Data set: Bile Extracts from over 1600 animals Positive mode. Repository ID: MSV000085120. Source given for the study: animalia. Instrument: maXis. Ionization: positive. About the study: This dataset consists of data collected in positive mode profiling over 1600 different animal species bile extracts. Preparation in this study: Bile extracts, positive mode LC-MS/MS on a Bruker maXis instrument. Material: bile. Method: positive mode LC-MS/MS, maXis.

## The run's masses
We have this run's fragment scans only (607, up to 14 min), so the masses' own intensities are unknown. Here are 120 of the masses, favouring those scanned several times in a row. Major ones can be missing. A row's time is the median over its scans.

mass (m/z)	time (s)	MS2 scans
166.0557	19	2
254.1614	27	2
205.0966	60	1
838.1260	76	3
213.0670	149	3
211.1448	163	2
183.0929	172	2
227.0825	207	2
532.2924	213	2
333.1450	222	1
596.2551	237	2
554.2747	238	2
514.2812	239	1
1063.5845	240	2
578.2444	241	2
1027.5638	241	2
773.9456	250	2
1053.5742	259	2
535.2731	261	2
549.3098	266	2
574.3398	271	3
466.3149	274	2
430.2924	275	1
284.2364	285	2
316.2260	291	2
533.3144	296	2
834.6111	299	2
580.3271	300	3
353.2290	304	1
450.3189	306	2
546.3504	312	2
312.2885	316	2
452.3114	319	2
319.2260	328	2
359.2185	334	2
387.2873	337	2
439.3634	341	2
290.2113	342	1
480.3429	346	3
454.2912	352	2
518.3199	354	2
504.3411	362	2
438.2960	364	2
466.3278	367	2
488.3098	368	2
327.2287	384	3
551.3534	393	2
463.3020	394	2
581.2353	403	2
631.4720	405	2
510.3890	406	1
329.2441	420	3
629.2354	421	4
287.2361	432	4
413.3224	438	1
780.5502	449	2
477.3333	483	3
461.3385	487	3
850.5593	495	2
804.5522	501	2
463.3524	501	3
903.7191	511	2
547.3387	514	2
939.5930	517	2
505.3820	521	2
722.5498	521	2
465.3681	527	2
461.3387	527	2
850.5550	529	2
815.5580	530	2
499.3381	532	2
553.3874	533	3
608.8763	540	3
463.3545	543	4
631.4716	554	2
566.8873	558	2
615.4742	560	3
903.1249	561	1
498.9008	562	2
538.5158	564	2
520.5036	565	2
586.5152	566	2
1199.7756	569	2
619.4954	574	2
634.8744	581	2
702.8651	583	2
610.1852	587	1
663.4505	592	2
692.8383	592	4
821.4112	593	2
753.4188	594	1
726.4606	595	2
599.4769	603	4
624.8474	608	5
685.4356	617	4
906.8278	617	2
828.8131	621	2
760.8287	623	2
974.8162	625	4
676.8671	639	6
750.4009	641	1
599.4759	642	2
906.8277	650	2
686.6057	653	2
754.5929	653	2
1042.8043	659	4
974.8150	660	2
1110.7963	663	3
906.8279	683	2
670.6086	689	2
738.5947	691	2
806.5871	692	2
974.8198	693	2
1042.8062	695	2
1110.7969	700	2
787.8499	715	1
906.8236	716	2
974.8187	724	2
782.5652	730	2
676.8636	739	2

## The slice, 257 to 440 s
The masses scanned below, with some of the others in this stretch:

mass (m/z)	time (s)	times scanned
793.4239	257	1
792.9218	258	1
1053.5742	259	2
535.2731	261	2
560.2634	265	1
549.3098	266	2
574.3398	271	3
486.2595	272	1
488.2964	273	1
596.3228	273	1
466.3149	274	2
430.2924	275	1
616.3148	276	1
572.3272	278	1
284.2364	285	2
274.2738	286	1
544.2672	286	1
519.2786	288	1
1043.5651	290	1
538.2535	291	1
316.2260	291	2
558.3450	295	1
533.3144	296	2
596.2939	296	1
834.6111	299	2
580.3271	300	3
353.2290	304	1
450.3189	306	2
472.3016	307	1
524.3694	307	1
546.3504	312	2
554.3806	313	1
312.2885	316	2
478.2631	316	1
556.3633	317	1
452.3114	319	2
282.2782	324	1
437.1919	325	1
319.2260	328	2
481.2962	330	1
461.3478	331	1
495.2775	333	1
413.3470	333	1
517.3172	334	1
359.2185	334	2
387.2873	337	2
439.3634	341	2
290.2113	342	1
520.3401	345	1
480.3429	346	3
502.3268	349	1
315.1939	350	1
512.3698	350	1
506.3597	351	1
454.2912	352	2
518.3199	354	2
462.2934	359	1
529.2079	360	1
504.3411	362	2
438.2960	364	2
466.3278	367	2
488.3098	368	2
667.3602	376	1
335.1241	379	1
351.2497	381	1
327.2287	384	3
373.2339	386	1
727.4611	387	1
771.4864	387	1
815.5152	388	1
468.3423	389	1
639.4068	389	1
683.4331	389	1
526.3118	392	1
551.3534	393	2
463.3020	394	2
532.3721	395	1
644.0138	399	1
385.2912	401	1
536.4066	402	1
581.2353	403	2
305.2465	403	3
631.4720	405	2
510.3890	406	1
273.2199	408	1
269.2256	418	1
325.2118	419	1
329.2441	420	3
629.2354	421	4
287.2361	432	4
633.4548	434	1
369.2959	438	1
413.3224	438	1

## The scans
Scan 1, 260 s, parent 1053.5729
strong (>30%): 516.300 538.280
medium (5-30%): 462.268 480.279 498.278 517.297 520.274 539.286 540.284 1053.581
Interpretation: Ion formula C52H90N2NaO14S2+; adduct and structure open. Some main peaks are unassigned, so the spectrum may be mixed.

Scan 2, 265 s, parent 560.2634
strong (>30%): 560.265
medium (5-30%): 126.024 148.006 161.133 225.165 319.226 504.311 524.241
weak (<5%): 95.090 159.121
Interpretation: Losses from the precursor: 2 H2O to 524.241. Fragments with one fitting formula: 161.133 C12H17+. No formula scored well. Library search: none.

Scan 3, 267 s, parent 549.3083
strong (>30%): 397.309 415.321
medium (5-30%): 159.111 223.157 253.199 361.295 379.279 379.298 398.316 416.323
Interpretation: Ion C27H49O9S+, likely [M+H]+ of C27H48O9S; structure open. Some main peaks are unassigned, so the spectrum may be mixed.

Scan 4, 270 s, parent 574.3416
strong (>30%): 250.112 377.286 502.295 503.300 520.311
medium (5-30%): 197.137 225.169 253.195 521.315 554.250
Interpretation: Ion C29H52NO8S+, likely [M+H]+ of C29H51NO8S; structure open. (p = 0.92).
Peaks: 197.137 C12H21S+; 225.169 C14H25S+; 250.112 C10H20NO4S+; 253.195 C19H25+; 520.311 C29H46NO5S+ (3 H2O lost)

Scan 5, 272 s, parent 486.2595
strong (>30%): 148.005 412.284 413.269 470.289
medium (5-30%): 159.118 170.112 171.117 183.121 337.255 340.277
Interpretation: Fragments with one fitting formula: 171.117 C13H15+. No formula scored well. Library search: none.

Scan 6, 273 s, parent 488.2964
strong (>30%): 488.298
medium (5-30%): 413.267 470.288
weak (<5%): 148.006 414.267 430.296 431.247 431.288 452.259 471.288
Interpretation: Ion C26H43NNaO6+, likely [M+Na]+ of C26H43NO6; structure open. (p = 0.78).
Peaks: 470.288 C26H41NNaO5+ (H2O lost); 488.298 C26H43NNaO6+ precursor

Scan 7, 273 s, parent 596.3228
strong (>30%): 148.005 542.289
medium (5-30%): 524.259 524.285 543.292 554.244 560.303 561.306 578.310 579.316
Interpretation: Appears at about the same time as scan 4, and together they fit one molecule, C29H51NO8S, as [M+H]+ there and [M+Na]+ here. [M+Na]+ of C29H51NO8S; a weak lead is CC(CCC(O)C(C)C(=O)NCCS(=O)(=O)O)C1CCC2C3C(O)CC4CC(O)CCC4(C)C3CC(O)C12C or something close to it. (p = 0.60). Likely class: Steroids and steroid derivatives.
Peaks: 148.005 C2H7NNaO3S+; 578.310 C29H49NNaO7S+ (H2O lost); 579.316 C29H50NNaO7S+•
Ranked candidates for C29H51NO8S [M+Na]+: CC(CCC(O)C(C)C(=O)NCCS(=O)(=O)O)C1CCC2C3C(O)CC4CC(O)CCC4(C)C3CC(O)C12C, p=0.26; none of these, p=0.74

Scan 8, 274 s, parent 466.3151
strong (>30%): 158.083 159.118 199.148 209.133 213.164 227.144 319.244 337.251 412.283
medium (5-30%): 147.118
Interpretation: Comes out with scan 6, and together they fit one molecule, C26H43NO6, as [M+Na]+ there and [M+H]+ here. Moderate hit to glycocholic acid, CC(CCC(=O)NCC(=O)O)C1CCC2C3C(O)CC4CC(O)CCC4(C)C3CC(O)C12C; C26H43NO6 as [M+H]+. The formula is firmer than the structure. Ambiguous: glycohyocholic acid (CC(CCC(=O)NCC(=O)O)C1CCC2C3C(O)C(O)C4CC(O)CCC4(C)C3CCC12C) fits too.
Peaks: 159.118 C12H15+; 199.148 C15H19+; 209.133 C16H17+; 213.164 C16H21+; 227.144 C16H19O+; 319.244 C24H31+; 337.251 C24H33O+; 412.283 C26H38NO3+ (3 H2O lost)

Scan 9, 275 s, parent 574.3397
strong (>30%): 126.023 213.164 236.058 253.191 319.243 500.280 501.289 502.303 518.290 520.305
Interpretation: Appears at about the same time as scan 7, and the two masses fit one molecule, C29H51NO8S, as [M+Na]+ there and [M+H]+ here. The ion is then C29H52NO8S+.
Peaks: 213.164 C16H21+; 236.058 C8H14NO5S+; 319.243 C21H35S+; 501.289 C26H45O7S+ (C3H7NO lost)

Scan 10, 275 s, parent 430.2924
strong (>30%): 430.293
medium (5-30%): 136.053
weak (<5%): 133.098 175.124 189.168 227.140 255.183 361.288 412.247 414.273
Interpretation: Ion formula probably C26H40NO4+. A better scan would help confirm this.

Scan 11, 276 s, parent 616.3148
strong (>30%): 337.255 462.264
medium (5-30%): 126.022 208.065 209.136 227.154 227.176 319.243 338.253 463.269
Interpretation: Ion formula probably C30H50NO10S+. (p = 0.51).
Peaks: 126.022 C2H8NO3S+; 208.065 C7H14NO4S+; 209.136 C13H21S+

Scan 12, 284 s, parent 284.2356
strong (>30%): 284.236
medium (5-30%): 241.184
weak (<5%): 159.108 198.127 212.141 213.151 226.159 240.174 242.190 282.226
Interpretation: Ion formula C20H30N+; adduct and structure open. (p = 0.98).
Peaks: 198.127 C14H16N+ (C6H14 lost); 226.159 C16H20N+ (C4H10 lost); 240.174 C17H22N+ (C3H8 lost); 241.184 C17H23N+•; 242.190 C17H24N+ (C3H6 lost); 284.236 C20H30N+ precursor

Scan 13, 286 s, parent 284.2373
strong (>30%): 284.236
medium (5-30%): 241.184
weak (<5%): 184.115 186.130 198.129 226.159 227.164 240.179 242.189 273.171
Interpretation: Ranked ion formulas (unconfirmed): C20H30N+, score 0.78. Top candidate: [M+H]+ of C20H29N. Under C20H30N+: assigned product ions: 226.159 C16H20N+, 198.129 C14H16N+. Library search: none.

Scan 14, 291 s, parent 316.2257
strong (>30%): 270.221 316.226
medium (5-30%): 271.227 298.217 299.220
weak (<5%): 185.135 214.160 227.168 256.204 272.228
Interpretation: Ion C20H30NO2+, likely [M+H]+ of C20H29NO2; structure open. (p = 0.80).
Peaks: 270.221 C19H28N+ (CH2O2 lost); 298.217 C20H28NO+ (H2O lost); 316.226 C20H30NO2+ precursor

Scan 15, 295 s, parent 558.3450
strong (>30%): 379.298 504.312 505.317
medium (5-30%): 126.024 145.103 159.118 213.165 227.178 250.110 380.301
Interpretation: [M+H]+ of C29H51NO7S; a weak lead is CC(CCCC(C)C1CCC2C3C(O)CC4CC(O)CCC4(C)C3CC(O)C12C)C(=O)NCCS(=O)(=O)O or something close to it. (p = 0.51). Likely class: Steroids and steroid derivatives.
Peaks: 213.165 C16H21+; 227.178 C17H23+; 250.110 C10H20NO4S+; 379.298 C27H39O+
Ranked candidates for C29H51NO7S [M+H]+: CC(CCCC(C)C1CCC2C3C(O)CC4CC(O)CCC4(C)C3CC(O)C12C)C(=O)NCCS(=O)(=O)O, p=0.27; CC(CCCC(C)C1C(O)CC2C3C(O)CC4CC(O)CCC4(C)C3CCC21C)C(=O)NCCS(=O)(=O)O (in silico), p=0.06; CC(CCCC(C)C1CCC2C3C(O)CC4CC(O)CC(O)C4(C)C3CCC12C)C(=O)NCCS(=O)(=O)O, p=0.05; none of these, p=0.62

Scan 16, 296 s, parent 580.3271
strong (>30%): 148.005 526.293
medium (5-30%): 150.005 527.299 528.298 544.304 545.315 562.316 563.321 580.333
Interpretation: Elutes with scan 15, and together they fit one molecule, C29H51NO7S, as [M+H]+ there and [M+Na]+ here. That would make the ion C29H51NNaO7S+.
Peaks: 148.005 C4H6NO3S+; 562.316 C29H49NNaO6S+ (H2O lost); 580.333 C29H51NNaO7S+ precursor

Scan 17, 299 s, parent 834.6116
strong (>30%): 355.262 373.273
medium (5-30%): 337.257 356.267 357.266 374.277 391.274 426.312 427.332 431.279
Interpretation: Ion formula C48H84NO10+; adduct and structure open. (p = 0.97). Likely class: Steroids and steroid derivatives.
Peaks: 337.257 C17H37O6+; 355.262 C24H35O2+; 373.273 C24H37O3+; 391.274 C23H37NO4+•; 426.312 C28H42O3+•; 431.279 C26H39O5+

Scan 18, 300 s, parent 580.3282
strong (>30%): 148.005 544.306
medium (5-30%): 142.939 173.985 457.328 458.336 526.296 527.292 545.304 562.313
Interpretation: Comes out with scan 15, and the two masses fit one molecule, C29H51NO7S, as [M+H]+ there and [M+Na]+ here. So this ion is probably C29H51NNaO7S+.
Peaks: 148.005 C4H6NO3S+; 173.985 C5H4NO4S+; 457.328 C27H46NaO4+ (C2H5NO3S lost); 562.313 C29H49NNaO6S+ (H2O lost)

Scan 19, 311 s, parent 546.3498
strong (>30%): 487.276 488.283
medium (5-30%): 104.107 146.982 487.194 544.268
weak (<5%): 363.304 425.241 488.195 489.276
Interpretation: Tentatively the lipid LPC 18:0 (C26H54NO7P, [M+Na]+). A better scan would help confirm this. (p = 0.55).
Peaks: 104.107 C5H14NO+; 146.982 C2H5NaO4P+; 487.276 C23H45NaO7P+ (C3H9N lost)

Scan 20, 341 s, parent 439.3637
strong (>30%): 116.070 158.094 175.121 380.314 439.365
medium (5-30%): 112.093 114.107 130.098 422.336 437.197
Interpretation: Ion C24H47N4O3+, likely [M+H]+ of C24H46N4O3; structure open. (p = 0.94).
Peaks: 116.070 C5H10NO2+; 130.098 C5H12N3O+; 380.314 C23H42NO3+ (CH5N3 lost); 422.336 C24H44N3O3+ (NH3 lost); 439.365 C24H47N4O3+ precursor

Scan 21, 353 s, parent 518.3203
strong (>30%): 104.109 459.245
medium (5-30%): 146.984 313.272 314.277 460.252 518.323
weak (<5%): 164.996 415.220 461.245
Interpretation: Lipid LPC 16:0 (C24H50NO7P, [M+Na]+); chains and positions are not fixed. (p = 0.96).
Peaks: 146.984 C4H4O4P+; 313.272 C19H37O3+; 415.220 C19H37NaO6P+ (C5H13NO lost); 459.245 C21H41NaO7P+ (C3H9N lost); 518.323 C24H50NNaO7P+ precursor

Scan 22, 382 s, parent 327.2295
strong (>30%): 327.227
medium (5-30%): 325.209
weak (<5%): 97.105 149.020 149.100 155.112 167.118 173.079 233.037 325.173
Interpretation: No formula scored well. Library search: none.

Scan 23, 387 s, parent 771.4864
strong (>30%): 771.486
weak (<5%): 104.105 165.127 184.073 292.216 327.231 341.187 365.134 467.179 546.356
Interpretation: Tentatively the lipid PS 34:5 (C40H68NO10P, [M+NH4]+). A better scan would help confirm this. (p = 0.62).
Peaks: 165.127 C11H17O+; 184.073 C5H15NO4P+; 467.179 C18H32N2O10P+; 546.356 C28H53NO7P+; 771.486 C40H72N2O10P+ precursor

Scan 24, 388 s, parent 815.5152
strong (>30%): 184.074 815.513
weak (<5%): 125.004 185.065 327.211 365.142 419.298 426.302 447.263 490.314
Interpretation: Tentatively the lipid PS 36:5;O (C42H72NO11P, [M+NH4]+). (p = 0.52).
Peaks: 184.074 C5H15NO4P+; 185.065 C5H13O7+; 419.298 C22H43O7+; 426.302 C27H40NO3+; 815.513 C42H76N2O11P+ precursor

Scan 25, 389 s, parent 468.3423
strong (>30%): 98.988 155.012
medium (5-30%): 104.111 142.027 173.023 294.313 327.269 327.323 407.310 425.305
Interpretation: Likely the lipid LPE O-18:0 (C23H50NO6P, [M+H]+). (p = 0.88).
Peaks: 142.027 C2H9NO4P+; 294.313 C20H40N+; 327.323 C21H43O2+ (C2H8NO4P lost); 425.305 C21H46O6P+ (C2H5N lost)

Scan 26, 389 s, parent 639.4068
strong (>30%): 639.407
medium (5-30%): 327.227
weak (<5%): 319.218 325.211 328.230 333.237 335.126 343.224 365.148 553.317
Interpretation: Ion C33H60NaO10+, likely [M+Na]+ of C33H60O10; structure open. A better scan would help confirm this. (p = 0.77).
Peaks: 327.227 C20H32NaO2+; 343.224 C20H32NaO3+; 639.407 C33H60NaO10+ precursor

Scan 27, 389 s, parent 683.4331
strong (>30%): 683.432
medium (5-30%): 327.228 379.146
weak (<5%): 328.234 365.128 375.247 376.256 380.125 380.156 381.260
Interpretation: Ion formula probably C35H64NaO11+. Another ion of the same compound would help confirm this.

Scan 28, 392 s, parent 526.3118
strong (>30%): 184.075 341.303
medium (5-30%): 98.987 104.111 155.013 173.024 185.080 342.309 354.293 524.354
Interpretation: Tentatively the lipid LPS 18:0 (C24H48NO9P, [M+H]+). (p = 0.57).
Peaks: 341.303 C21H41O3+ (C3H8NO6P lost)

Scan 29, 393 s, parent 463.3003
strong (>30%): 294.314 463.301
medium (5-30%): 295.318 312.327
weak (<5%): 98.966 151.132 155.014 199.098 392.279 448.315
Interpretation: Ion formula probably C25H44NaO6+. Another ion of the same compound would help confirm this.

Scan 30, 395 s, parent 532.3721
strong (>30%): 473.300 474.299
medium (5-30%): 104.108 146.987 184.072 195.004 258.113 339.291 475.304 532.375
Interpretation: Likely the lipid LPC O-18:0 (C26H56NO6P, [M+Na]+). (p = 0.78).
Peaks: 104.108 C5H14NO+; 339.291 C21H39O3+; 473.300 C23H47NaO6P+ (C3H9N lost); 532.375 C26H56NNaO6P+ precursor

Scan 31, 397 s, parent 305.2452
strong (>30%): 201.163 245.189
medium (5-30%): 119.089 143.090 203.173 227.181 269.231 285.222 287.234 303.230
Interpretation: Ion formula C20H33O2+; adduct and structure open.

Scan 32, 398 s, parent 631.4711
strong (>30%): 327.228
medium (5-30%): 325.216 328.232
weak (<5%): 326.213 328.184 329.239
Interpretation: Ion formula probably C40H64NaO4+. (p = 0.72).
Peaks: 327.228 C20H32NaO2+

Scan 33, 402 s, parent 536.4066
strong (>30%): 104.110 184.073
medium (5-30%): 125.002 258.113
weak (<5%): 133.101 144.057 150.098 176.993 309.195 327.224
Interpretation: Tentatively the lipid LPC O-20:1 (C28H58NO6P, [M+H]+). (p = 0.54).
Peaks: 184.073 C5H15NO4P+

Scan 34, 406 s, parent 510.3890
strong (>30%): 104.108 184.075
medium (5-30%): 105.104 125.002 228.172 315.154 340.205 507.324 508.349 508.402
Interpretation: Ion formula C26H57NO6P+; adduct and structure open.

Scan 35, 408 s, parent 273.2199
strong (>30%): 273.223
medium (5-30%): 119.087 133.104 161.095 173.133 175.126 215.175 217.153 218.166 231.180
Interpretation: Ion formula C19H29O+; adduct and structure open.

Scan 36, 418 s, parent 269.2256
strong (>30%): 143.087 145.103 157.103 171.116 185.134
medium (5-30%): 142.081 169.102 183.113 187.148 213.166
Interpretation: Fragments with one fitting formula: 171.116 C13H15+, 169.102 C13H13+. No formula scored well. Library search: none.

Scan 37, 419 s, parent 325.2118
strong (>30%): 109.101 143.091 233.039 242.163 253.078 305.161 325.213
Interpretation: Ion formula C20H30NaO2+; adduct and structure open. Another ion of the same compound would help confirm this.

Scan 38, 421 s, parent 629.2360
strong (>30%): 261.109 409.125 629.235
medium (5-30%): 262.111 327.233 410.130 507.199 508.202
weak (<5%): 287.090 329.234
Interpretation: Ion C34H38NaO10+, likely [M+Na]+ of C34H38O10; structure open. A better scan would help confirm this. (p = 0.76).
Peaks: 261.109 C13H18NaO4+; 327.233 C22H31O2+; 629.235 C34H38NaO10+ precursor

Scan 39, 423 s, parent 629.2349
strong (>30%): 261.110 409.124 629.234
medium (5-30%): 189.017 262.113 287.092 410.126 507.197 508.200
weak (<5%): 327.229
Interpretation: Ion C34H38NaO10+, likely [M+Na]+ of C34H38O10; structure open. A better scan would help confirm this. (p = 0.76).
Peaks: 287.092 C16H15O5+; 409.124 C21H22NaO7+; 507.197 C27H32NaO8+ (C7H6O2 lost); 629.234 C34H38NaO10+ precursor

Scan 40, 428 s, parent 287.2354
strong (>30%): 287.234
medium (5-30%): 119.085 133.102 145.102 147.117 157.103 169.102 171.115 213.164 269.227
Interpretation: Ion formula C20H31O+; adduct and structure open.

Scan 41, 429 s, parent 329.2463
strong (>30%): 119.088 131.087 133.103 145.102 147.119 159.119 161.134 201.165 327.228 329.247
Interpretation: Ion formula C22H33O2+; adduct and structure open. A better scan would help confirm this. Some main peaks are unassigned, so the spectrum may be mixed.

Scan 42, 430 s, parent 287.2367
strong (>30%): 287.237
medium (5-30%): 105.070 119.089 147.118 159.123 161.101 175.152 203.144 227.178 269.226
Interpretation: Ion formula C20H31O+; adduct and structure open.

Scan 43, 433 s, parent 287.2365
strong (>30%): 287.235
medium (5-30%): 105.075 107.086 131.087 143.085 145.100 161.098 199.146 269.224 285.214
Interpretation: Ion formula C20H31O+; adduct and structure open.

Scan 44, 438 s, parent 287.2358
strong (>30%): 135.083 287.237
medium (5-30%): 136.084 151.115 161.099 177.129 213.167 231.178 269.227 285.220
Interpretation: Ion formula C20H31O+; adduct and structure open.

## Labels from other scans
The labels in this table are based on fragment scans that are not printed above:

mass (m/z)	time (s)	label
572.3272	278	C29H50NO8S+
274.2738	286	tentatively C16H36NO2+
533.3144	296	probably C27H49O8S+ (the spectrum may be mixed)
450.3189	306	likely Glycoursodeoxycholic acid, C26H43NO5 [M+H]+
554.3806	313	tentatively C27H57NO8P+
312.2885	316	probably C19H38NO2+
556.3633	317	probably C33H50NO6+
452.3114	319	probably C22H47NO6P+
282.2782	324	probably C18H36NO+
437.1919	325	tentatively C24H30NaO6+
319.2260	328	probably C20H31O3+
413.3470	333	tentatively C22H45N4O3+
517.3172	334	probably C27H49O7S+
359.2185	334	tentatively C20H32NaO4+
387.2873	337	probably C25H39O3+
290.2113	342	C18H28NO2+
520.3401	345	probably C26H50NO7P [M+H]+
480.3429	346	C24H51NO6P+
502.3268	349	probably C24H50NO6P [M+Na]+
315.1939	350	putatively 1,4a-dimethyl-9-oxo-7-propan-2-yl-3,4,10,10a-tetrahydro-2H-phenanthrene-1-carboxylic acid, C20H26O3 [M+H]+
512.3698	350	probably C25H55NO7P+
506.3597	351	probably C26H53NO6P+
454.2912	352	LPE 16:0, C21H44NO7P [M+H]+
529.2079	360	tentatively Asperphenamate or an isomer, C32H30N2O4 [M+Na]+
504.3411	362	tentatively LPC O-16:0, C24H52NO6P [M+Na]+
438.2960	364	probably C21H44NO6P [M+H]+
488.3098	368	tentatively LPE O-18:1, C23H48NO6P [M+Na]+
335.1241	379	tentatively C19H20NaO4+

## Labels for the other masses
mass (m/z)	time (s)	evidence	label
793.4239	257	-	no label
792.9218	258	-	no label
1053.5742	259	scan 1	probably C52H90N2NaO14S2+ (the spectrum may be mixed)
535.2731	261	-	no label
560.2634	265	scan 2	no label
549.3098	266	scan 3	probably C27H48O9S [M+H]+ (the spectrum may be mixed)
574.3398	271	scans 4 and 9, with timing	probably [M+H]+ of the molecule that gives 596.3228 (C29H51NO8S)
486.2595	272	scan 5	no label
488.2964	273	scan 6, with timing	probably [M+Na]+ of the molecule that gives 466.3149 (tentatively glycocholic acid or an isomer)
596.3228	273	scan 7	tentatively CC(CCC(O)C(C)C(=O)NCCS(=O)(=O)O)C1CCC2C3C(O)CC4CC(O)CCC4(C)C3CC(O)C12C or an isomer, C29H51NO8S [M+Na]+
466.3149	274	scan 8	tentatively glycocholic acid or an isomer, C26H43NO6 [M+H]+
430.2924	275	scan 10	tentatively C26H40NO4+
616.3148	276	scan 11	tentatively C30H50NO10S+
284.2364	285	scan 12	C20H30N+
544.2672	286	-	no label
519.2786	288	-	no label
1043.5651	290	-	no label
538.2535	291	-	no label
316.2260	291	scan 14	probably C20H29NO2 [M+H]+
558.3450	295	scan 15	tentatively CC(CCCC(C)C1CCC2C3C(O)CC4CC(O)CCC4(C)C3CC(O)C12C)C(=O)NCCS(=O)(=O)O or an isomer, C29H51NO7S [M+H]+
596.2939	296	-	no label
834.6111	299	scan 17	C48H84NO10+
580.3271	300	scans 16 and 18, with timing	probably [M+Na]+ of the molecule that gives 558.3450 (C29H51NO7S)
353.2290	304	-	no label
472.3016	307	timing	probably [M+Na]+ of the molecule that gives 450.3189 (likely Glycoursodeoxycholic acid)
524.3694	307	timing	probably [M+H]+ of the molecule that gives 546.3504 (tentatively LPC 18:0)
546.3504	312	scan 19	tentatively LPC 18:0, C26H54NO7P [M+Na]+
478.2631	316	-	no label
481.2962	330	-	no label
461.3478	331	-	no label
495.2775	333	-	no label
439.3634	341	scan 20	probably C24H46N4O3 [M+H]+
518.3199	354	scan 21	LPC 16:0, C24H50NO7P [M+Na]+
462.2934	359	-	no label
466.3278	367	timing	probably [M+H]+ of the molecule that gives 488.3098 (tentatively LPE O-18:1)
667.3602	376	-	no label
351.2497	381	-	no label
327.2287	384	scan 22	no label
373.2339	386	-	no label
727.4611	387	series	probably a PEG-type polymer or detergent, in a series 44.026 Da apart in neutral mass
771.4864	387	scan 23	tentatively PS 34:5, C40H68NO10P [M+NH4]+
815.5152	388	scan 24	tentatively PS 36:5;O, C42H72NO11P [M+NH4]+
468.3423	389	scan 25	likely LPE O-18:0, C23H50NO6P [M+H]+
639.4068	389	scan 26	probably C33H60O10 [M+Na]+, in a PEG-type series, so probably a contaminant
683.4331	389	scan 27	tentatively C35H64NaO11+, in a PEG-type series, so probably a contaminant
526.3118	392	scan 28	tentatively LPS 18:0, C24H48NO9P [M+H]+
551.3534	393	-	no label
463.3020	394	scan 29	tentatively C25H44NaO6+
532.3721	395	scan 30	likely LPC O-18:0, C26H56NO6P [M+Na]+
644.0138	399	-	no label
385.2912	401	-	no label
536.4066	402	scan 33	tentatively LPC O-20:1, C28H58NO6P [M+H]+
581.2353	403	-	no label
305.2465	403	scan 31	probably C20H33O2+
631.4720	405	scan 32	tentatively C40H64NaO4+
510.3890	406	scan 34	probably C26H57NO6P+
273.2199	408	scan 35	probably C19H29O+
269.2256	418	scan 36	no label
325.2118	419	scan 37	probably C20H30NaO2+
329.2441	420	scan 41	probably C22H33O2+ (the spectrum may be mixed)
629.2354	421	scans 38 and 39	probably C34H38O10 [M+Na]+
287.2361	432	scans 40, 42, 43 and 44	probably C20H31O+
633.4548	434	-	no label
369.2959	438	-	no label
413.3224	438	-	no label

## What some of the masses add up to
- At 273 s, 2 masses probably come from one molecule, tentatively CC(CCC(O)C(C)C(=O)NCCS(=O)(=O)O)C1CCC2C3C(O)CC4CC(O)CCC4(C)C3CC(O)C12C or an isomer (C29H51NO8S): 596.3228 [M+Na]+ and 574.3398 [M+H]+.
- At 274 s, 2 masses probably come from one molecule, tentatively glycocholic acid or an isomer (C26H43NO6): 466.3149 [M+H]+ and 488.2964 [M+Na]+.
- At 295 s, 2 masses probably come from one molecule, tentatively CC(CCCC(C)C1CCC2C3C(O)CC4CC(O)CCC4(C)C3CC(O)C12C)C(=O)NCCS(=O)(=O)O or an isomer (C29H51NO7S): 558.3450 [M+H]+ and 580.3271 [M+Na]+.
- At 306 s, 2 masses probably come from one molecule, likely Glycoursodeoxycholic acid (C26H43NO5): 450.3189 [M+H]+ and 472.3016 [M+Na]+.
- At 312 s, 2 masses probably come from one molecule, tentatively LPC 18:0 (C26H54NO7P): 546.3504 [M+Na]+ and 524.3694 [M+H]+.
- At 368 s, 2 masses probably come from one molecule, tentatively LPE O-18:1 (C23H48NO6P): 488.3098 [M+Na]+ and 466.3278 [M+H]+.